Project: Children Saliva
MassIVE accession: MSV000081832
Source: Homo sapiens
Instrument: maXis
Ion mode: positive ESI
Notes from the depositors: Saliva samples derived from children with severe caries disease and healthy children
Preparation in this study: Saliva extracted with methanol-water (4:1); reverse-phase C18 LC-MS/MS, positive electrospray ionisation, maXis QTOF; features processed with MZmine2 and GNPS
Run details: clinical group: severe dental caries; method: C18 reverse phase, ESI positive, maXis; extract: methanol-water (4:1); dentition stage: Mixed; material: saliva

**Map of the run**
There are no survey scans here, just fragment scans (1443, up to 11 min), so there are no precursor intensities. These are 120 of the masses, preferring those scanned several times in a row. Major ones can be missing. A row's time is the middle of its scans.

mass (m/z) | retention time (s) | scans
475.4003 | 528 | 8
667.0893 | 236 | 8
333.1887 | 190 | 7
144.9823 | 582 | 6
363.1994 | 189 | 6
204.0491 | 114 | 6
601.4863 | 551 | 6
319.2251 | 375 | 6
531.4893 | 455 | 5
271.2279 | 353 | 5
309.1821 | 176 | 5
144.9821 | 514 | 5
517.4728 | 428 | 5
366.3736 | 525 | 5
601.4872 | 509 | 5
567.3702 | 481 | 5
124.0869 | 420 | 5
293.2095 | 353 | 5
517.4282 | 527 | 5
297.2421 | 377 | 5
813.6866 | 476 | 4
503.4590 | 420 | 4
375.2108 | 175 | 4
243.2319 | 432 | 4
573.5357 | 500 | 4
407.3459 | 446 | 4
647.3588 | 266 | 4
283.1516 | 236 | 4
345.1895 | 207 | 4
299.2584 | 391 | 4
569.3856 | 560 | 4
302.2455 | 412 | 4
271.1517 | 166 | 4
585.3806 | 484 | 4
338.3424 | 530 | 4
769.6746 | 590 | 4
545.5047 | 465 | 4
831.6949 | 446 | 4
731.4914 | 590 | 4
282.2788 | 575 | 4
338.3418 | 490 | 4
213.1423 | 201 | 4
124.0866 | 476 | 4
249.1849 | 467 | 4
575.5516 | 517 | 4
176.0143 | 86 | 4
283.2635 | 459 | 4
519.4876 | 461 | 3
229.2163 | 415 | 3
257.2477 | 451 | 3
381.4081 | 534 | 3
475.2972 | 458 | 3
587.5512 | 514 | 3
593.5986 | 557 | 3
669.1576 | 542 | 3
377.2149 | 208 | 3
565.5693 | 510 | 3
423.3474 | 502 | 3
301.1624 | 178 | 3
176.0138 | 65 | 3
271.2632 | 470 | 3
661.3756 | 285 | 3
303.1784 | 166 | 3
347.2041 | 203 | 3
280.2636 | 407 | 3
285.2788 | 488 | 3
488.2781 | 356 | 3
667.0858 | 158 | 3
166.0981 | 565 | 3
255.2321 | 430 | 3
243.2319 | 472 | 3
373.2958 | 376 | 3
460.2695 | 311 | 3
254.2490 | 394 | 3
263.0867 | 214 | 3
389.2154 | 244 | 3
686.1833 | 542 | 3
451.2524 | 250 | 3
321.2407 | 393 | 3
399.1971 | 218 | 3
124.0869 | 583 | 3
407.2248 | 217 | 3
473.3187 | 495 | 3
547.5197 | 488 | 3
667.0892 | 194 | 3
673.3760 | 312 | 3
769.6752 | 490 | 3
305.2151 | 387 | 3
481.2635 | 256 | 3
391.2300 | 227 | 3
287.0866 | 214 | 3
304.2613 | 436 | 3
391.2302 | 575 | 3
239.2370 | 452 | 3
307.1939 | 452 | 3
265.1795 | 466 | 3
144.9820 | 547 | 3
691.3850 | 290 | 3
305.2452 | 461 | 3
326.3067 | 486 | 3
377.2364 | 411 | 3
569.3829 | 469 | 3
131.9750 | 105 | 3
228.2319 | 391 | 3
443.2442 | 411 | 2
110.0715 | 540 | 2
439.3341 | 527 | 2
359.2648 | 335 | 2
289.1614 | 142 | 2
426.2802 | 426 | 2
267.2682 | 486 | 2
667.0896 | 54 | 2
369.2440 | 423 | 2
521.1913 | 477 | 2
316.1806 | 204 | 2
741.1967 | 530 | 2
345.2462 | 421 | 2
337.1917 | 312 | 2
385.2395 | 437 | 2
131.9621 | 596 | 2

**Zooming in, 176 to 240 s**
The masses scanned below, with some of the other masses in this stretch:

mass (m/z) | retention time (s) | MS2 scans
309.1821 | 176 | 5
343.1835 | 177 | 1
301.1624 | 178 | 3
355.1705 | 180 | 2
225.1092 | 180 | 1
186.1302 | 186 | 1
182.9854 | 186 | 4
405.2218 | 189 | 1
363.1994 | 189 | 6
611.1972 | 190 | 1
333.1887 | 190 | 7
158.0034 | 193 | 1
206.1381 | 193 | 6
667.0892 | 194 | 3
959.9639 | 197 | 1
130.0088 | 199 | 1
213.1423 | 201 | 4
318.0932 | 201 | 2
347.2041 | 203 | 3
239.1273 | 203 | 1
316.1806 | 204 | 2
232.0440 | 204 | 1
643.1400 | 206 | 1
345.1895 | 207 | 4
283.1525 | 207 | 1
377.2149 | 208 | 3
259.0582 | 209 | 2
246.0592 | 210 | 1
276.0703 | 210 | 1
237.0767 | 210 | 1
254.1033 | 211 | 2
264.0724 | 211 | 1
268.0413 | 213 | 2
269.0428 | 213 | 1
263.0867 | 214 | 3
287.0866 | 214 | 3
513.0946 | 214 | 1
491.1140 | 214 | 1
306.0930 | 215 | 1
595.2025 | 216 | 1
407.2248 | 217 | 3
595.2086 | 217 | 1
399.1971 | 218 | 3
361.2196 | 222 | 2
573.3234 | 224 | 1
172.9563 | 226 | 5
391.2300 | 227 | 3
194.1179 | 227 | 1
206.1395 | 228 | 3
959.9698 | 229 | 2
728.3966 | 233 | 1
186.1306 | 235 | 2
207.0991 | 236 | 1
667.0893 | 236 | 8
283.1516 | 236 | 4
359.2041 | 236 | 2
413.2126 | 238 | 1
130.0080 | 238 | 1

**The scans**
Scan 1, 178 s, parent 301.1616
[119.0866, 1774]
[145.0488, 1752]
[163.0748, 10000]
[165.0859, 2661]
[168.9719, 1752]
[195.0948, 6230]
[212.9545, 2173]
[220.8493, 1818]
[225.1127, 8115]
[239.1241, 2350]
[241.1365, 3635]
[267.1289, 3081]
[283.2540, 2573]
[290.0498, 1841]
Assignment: Tentative composition C11H21N6O4+. This scan alone may not settle the call.

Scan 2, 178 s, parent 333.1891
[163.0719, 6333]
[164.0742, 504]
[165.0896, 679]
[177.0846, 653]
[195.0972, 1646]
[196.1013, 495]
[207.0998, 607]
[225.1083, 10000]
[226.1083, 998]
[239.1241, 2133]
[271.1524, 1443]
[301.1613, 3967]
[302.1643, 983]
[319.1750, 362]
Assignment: Assigned product ions: 301.1613 C11H21N6O4+, 239.1241 C9H15N6O2+, 195.0972 C6H15N2O5+. Ion C12H25N6O5+, likely [M+H]+ of C12H24N6O5; structure open.
Possible structures for C12H24N6O5 [M+H]+ (probability):
COCN(COC)c1nc(NCO)nc(N(COC)COC)n1 0.47
COCNc1nc(N(CO)COC)nc(N(COC)COC)n1 0.30
not listed 0.23

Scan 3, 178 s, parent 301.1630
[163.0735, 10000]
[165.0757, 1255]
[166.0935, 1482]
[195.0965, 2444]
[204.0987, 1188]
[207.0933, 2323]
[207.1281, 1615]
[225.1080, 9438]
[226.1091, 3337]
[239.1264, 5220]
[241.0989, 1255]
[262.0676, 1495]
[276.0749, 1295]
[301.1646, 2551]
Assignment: Ion C11H21N6O4+, likely [M+H]+ of C11H20N6O4; structure open. This scan alone may not settle the call.
Possible structures for C11H20N6O4 [M+H]+ (probability):
COCNc1nc(NC(C)=O)nc(N(COC)COC)n1 0.07
COCNc1nc(N(C)COC)nc(N(C=O)COC)n1 0.05
not listed 0.88

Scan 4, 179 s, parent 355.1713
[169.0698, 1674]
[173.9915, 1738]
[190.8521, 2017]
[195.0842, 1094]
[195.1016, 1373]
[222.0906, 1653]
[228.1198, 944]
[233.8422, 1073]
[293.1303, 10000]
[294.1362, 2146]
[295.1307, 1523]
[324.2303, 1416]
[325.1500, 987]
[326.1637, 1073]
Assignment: Composition C12H24N6NaO5+; not identified further. This ion alone may not settle the call. Much of the strong signal is not assigned to this ion.

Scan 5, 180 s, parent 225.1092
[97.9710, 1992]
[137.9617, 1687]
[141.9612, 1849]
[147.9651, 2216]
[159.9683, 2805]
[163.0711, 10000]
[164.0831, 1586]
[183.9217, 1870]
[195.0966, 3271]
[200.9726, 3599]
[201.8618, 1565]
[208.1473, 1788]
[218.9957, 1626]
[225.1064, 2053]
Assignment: Composition C10H18NaO4+; not identified further. This scan alone may not settle the call. Much of the strong signal is not assigned to this ion.

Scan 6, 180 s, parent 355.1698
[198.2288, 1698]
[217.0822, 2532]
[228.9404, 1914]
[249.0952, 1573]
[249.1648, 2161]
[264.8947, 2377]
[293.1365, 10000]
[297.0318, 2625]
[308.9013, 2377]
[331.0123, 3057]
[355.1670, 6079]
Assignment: Tentative composition C12H24N6NaO5+. This ion alone may not settle the call.

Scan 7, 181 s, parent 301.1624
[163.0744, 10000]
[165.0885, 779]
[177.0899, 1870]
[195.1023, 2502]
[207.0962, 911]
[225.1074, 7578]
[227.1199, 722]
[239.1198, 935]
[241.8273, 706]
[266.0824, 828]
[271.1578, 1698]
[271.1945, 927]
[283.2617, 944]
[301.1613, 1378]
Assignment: Ion C11H21N6O4+, likely [M+H]+ of C11H20N6O4; structure open. This scan alone may not settle the call.
Possible structures for C11H20N6O4 [M+H]+ (probability):
COCNc1nc(NC(C)=O)nc(N(COC)COC)n1 0.07
COCNc1nc(N(C)COC)nc(N(C=O)COC)n1 0.05
not listed 0.88

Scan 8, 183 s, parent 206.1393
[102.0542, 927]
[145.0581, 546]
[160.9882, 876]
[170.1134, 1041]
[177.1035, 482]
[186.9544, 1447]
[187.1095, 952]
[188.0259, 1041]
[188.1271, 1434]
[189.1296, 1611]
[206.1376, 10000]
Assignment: Peaks explained: 188.1271 C9H18NO3+, 102.0542 C4H8NO2+. Tentative composition C9H20NO4+.

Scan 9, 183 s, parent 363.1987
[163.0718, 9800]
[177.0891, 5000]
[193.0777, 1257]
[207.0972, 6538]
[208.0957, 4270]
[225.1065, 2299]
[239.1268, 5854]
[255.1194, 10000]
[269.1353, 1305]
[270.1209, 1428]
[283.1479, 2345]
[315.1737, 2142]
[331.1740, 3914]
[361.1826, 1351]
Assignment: Ion C13H27N6O6+, likely [M+H]+ of C13H26N6O6; structure open. This scan alone may not settle the call.
Possible structures for C13H26N6O6 [M+H]+ (probability):
COCN(CO)c1nc(N(CO)COC)nc(N(COC)COC)n1 0.42
COCN(COC)c1nc(N(CO)CO)nc(N(COC)COC)n1 0.08
COCN(CO)c1nc(N(COC)COC)nc(N(CO)C(C)O)n1 0.03
not listed 0.47

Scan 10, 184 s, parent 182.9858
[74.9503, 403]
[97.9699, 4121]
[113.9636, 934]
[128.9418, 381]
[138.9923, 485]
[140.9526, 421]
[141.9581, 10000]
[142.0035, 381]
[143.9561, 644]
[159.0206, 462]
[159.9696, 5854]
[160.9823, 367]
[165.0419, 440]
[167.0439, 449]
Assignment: Reads as inorganic or metal-containing ion.

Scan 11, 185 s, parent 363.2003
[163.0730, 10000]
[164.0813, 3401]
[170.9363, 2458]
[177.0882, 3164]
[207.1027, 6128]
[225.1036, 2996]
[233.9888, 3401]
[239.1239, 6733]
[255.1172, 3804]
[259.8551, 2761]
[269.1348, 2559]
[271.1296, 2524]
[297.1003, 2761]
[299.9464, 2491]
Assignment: Ion C13H27N6O6+, likely [M+H]+ of C13H26N6O6; structure open. Class: Organonitrogen compounds. This scan alone may not settle the call.
Possible structures for C13H26N6O6 [M+H]+ (probability):
COCN(CO)c1nc(N(CO)COC)nc(N(COC)COC)n1 0.38
COCN(COC)c1nc(N(CO)CO)nc(N(COC)COC)n1 0.07
COCN(CO)c1nc(N(COC)COC)nc(N(CO)C(C)O)n1 0.03
not listed 0.52

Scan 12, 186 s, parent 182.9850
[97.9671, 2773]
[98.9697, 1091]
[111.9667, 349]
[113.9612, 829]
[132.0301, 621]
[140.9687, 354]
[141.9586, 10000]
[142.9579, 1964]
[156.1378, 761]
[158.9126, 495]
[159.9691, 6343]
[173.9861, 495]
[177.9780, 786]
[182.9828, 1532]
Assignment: Reads as inorganic or metal-containing ion.

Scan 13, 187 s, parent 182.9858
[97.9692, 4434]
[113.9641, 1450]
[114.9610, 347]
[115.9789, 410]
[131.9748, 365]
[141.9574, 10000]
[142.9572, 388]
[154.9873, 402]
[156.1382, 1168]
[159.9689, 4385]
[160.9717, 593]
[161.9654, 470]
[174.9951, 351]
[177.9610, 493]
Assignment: Reads as inorganic or metal-containing ion.

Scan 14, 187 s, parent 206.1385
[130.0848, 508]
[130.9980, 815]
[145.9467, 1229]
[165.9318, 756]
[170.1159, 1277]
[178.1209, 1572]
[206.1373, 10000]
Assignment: Tentative composition C9H20NO4+. This scan alone may not settle the call.

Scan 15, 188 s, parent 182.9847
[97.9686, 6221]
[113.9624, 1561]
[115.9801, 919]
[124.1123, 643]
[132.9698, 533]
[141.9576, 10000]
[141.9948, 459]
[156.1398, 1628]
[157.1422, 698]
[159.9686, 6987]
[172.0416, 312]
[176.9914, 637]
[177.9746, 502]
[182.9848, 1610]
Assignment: Reads as inorganic or metal-containing ion.

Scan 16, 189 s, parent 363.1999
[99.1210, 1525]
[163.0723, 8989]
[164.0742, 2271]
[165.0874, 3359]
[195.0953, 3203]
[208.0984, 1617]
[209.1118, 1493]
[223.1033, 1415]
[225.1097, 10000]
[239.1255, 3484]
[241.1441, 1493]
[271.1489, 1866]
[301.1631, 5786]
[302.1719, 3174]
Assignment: Ion C13H27N6O6+, likely [M+H]+ of C13H26N6O6; structure open.
Possible structures for C13H26N6O6 [M+H]+ (probability):
COCN(CO)c1nc(N(CO)COC)nc(N(COC)COC)n1 0.51
COCN(COC)c1nc(N(CO)CO)nc(N(COC)COC)n1 0.08
not listed 0.41

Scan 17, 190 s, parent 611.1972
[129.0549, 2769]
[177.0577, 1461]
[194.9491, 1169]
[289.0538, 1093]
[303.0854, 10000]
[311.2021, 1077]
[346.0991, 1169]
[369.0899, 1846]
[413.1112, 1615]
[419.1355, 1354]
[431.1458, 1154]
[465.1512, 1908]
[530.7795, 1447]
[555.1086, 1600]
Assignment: Fragments: 465.1512 C26H25O8+, 419.1355 C21H23O9+, 303.0854 C16H15O6+, 129.0549 C6H9O3+. Ion C28H35O15+, likely [M+H]+ of C28H34O15; structure open.
Possible structures for C28H34O15 [M+H]+ (probability):
COc1ccc(C2CC(=O)c3c(O)cc(OC4OC(C)C(O)C(O)C4OC4OC(CO)C(O)C(O)C4O)cc3O2)cc1O 0.04
Hesperidin, COc1ccc(C2CC(=O)c3c(O)cc(OC4OC(COC5OC(C)C(O)C(O)C5O)C(O)C(O)C4O)cc3O2)cc1O 0.03
Clematin, COc1cc(C2CC(=O)c3c(O)cc(OC4OC(COC5OC(C)C(O)C(O)C5O)C(O)C(O)C4O)cc3O2)ccc1O 0.03
not listed 0.90

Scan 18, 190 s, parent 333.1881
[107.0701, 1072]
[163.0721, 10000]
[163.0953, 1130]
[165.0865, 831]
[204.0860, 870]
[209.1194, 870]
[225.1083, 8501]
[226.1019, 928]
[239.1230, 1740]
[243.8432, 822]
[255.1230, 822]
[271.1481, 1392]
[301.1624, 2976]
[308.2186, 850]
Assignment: [M+H]+ of C12H24N6O5; a weak lead is COCN(COC)c1nc(NCO)nc(N(COC)COC)n1 or something close to it. This scan alone may not settle the call.
Possible structures for C12H24N6O5 [M+H]+ (probability):
COCN(COC)c1nc(NCO)nc(N(COC)COC)n1 0.19
COCNc1nc(N(CO)COC)nc(N(COC)COC)n1 0.12
COCN(C)c1nc(N(CO)COC)nc(N(CO)COC)n1 0.04
not listed 0.65

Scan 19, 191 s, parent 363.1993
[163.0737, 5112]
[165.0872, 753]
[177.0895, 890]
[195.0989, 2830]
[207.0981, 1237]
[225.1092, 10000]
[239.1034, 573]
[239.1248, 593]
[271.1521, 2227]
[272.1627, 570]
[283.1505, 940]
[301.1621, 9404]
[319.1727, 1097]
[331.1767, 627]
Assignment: Fragment formulas: 301.1621 C11H21N6O4+, 225.1092 C7H17N2O6+, 195.0989 C7H11N6O+. [M+H]+ of C13H26N6O6; best candidate, uncertain: COCN(CO)c1nc(N(CO)COC)nc(N(COC)COC)n1.
Possible structures for C13H26N6O6 [M+H]+ (probability):
COCN(CO)c1nc(N(CO)COC)nc(N(COC)COC)n1 0.50
COCN(COC)c1nc(N(CO)CO)nc(N(COC)COC)n1 0.08
not listed 0.42

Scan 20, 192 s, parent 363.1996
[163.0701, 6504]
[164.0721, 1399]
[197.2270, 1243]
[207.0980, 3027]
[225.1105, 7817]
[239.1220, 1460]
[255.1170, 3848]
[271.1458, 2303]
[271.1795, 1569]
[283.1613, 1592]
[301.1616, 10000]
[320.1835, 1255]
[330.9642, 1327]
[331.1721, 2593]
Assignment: Tentative composition C13H27N6O6+.
Possible structures for C13H26N6O6 [M+H]+ (probability):
COCN(COC)c1nc(N(CO)CO)nc(N(COC)COC)n1 0.29
COCN(CO)c1nc(N(COC)COC)nc(N(CO)C(C)O)n1 0.09
COC(C)(C)N(c1nc(N(CO)CO)nc(N(CO)CO)n1)C(C)O 0.05
not listed 0.57

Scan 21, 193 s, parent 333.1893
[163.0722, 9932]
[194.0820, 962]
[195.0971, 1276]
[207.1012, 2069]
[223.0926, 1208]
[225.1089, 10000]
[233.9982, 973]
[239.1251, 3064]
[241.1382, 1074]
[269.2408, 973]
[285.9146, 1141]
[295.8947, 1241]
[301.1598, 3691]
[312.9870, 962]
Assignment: Assigned ions: 301.1598 C11H21N6O4+, 239.1251 C9H15N6O2+, 195.0971 C6H15N2O5+. Composition C12H25N6O5+; not identified further.

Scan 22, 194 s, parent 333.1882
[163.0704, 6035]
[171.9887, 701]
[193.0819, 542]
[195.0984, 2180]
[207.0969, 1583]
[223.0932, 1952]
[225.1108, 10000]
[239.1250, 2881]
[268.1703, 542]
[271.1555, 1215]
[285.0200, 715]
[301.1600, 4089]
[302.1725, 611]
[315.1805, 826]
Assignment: Fragment formulas: 301.1600 C11H21N6O4+, 239.1250 C9H15N6O2+, 207.0969 C7H15N2O5+, 195.0984 C6H15N2O5+, 193.0819 C6H13N2O5+, 163.0704 C5H11N2O4+. [M+H]+ of C12H24N6O5; a weak lead is COCN(COC)c1nc(NCO)nc(N(COC)COC)n1 or something close to it.
Possible structures for C12H24N6O5 [M+H]+ (probability):
COCN(COC)c1nc(NCO)nc(N(COC)COC)n1 0.21
COCNc1nc(N(CO)COC)nc(N(COC)COC)n1 0.13
COCN(C)c1nc(N(CO)COC)nc(N(CO)COC)n1 0.05
not listed 0.61

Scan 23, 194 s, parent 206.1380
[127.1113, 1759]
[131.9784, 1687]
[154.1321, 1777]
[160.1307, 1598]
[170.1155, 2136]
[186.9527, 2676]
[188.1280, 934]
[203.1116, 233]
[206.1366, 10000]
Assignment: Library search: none. Formula: undetermined. Mass differences fit H2O to 188.1280, 2 H2O to 170.1155.

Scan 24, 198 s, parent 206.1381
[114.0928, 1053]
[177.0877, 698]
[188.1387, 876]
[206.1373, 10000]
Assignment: Composition C9H20NO4+; not identified further. This scan alone may not settle the call.

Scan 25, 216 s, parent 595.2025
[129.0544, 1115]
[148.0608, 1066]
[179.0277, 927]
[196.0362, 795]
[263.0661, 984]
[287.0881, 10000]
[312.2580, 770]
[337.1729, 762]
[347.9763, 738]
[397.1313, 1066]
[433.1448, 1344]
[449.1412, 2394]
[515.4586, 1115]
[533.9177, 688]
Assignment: Peaks explained: 449.1412 C22H25O10+, 397.1313 C15H25O12+, 129.0544 C6H9O3+. Ion C28H35O14+, likely [M+H]+ of C28H34O14; structure open.

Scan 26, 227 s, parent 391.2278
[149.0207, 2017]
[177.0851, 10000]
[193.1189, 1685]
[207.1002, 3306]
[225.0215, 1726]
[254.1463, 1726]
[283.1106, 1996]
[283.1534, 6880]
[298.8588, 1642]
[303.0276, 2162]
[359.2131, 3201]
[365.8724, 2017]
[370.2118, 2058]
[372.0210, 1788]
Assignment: [M+H]+ of C15H30N6O6, probably Hexa(methoxymethyl)melamine, COCN(COC)c1nc(N(COC)COC)nc(N(COC)COC)n1. This scan alone may not settle the call.
Possible structures for C15H30N6O6 [M+H]+ (probability):
Hexa(methoxymethyl)melamine, COCN(COC)c1nc(N(COC)COC)nc(N(COC)COC)n1 0.88
not listed 0.12

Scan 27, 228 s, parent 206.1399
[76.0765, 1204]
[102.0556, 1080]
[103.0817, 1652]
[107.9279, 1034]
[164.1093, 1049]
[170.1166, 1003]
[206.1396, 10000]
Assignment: Assigned product ions: 170.1166 C9H16NO2+, 102.0556 C4H8NO2+, 76.0765 C3H10NO+. Tentative composition C9H20NO4+.

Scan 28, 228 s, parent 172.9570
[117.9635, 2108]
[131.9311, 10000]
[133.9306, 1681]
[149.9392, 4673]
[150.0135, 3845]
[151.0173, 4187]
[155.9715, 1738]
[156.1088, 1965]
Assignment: Reads as inorganic or metal-containing ion.

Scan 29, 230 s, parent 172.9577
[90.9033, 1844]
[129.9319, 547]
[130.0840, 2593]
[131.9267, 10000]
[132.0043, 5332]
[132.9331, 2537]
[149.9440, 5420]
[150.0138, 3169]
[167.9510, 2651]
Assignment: Reads as inorganic or metal-containing ion.

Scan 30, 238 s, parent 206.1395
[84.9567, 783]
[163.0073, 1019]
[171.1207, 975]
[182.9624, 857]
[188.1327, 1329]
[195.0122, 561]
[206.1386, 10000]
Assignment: Tentative composition C9H20NO4+. This scan alone may not settle the call.

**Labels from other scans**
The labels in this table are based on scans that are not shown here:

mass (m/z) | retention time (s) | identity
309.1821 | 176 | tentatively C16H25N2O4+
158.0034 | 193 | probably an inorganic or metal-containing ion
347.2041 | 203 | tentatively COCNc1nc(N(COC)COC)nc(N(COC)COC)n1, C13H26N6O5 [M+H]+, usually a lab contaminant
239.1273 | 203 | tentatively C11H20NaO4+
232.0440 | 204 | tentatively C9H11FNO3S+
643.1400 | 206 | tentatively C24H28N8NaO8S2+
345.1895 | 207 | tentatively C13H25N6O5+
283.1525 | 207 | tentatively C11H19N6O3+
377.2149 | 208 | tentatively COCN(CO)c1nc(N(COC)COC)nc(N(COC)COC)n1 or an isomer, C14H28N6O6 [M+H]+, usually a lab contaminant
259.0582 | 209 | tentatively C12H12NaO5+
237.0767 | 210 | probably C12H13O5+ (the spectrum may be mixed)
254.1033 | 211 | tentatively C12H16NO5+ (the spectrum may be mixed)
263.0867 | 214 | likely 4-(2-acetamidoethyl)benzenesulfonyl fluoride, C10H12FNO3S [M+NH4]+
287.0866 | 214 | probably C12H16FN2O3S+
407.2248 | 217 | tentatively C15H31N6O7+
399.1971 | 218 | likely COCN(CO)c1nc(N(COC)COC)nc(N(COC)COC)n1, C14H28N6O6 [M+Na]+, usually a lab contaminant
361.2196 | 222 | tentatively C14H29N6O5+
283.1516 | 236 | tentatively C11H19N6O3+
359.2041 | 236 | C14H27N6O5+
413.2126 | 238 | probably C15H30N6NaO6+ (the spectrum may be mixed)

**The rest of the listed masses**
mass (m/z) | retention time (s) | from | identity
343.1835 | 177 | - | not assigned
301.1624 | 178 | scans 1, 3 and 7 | probably C11H20N6O4 [M+H]+
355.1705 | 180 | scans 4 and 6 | probably C12H24N6NaO5+ (the spectrum may be mixed)
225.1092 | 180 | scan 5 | probably C10H18NaO4+ (the spectrum may be mixed)
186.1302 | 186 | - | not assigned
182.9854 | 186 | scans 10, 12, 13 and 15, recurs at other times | probably an inorganic or metal-containing ion (perhaps background, or a peak's tail)
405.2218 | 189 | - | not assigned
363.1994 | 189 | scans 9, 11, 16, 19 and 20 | tentatively COCN(CO)c1nc(N(CO)COC)nc(N(COC)COC)n1, C13H26N6O6 [M+H]+, usually a lab contaminant
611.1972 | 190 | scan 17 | probably C28H34O15 [M+H]+
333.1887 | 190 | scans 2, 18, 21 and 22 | tentatively COCN(COC)c1nc(NCO)nc(N(COC)COC)n1 or an isomer, C12H24N6O5 [M+H]+, usually a lab contaminant
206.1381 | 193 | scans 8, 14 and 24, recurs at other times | tentatively C9H20NO4+ (perhaps background, or a peak's tail)
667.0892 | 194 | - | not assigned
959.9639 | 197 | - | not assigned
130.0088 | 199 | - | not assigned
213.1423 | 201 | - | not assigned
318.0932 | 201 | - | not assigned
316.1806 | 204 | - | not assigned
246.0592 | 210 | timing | probably [M+H]+ of the molecule that gives 263.0867 (likely 4-(2-acetamidoethyl)benzenesulfonyl fluoride)
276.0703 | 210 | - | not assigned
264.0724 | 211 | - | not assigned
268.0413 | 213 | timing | probably [M+Na]+ of the molecule that gives 263.0867 (likely 4-(2-acetamidoethyl)benzenesulfonyl fluoride)
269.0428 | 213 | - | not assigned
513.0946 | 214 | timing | probably [2M+Na]+ of the molecule that gives 263.0867 (likely 4-(2-acetamidoethyl)benzenesulfonyl fluoride)
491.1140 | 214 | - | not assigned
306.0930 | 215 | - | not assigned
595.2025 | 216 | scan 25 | probably C28H34O14 [M+H]+
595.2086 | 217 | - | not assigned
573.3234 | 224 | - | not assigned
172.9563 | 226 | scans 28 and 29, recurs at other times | probably an inorganic or metal-containing ion (perhaps background, or a peak's tail)
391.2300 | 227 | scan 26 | likely Hexa(methoxymethyl)melamine, C15H30N6O6 [M+H]+, usually a lab contaminant
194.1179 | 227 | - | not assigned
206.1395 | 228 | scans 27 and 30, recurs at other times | tentatively C9H20NO4+ (perhaps background, or a peak's tail)
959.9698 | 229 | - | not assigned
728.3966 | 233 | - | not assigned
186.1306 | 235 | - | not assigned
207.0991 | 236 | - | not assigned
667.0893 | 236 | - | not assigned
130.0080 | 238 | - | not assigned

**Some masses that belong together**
- At 214 s, 4 masses probably come from one molecule, likely 4-(2-acetamidoethyl)benzenesulfonyl fluoride (C10H12FNO3S): 263.0867 [M+NH4]+, 246.0592 [M+H]+, 268.0413 [M+Na]+ and 513.0946 [2M+Na]+.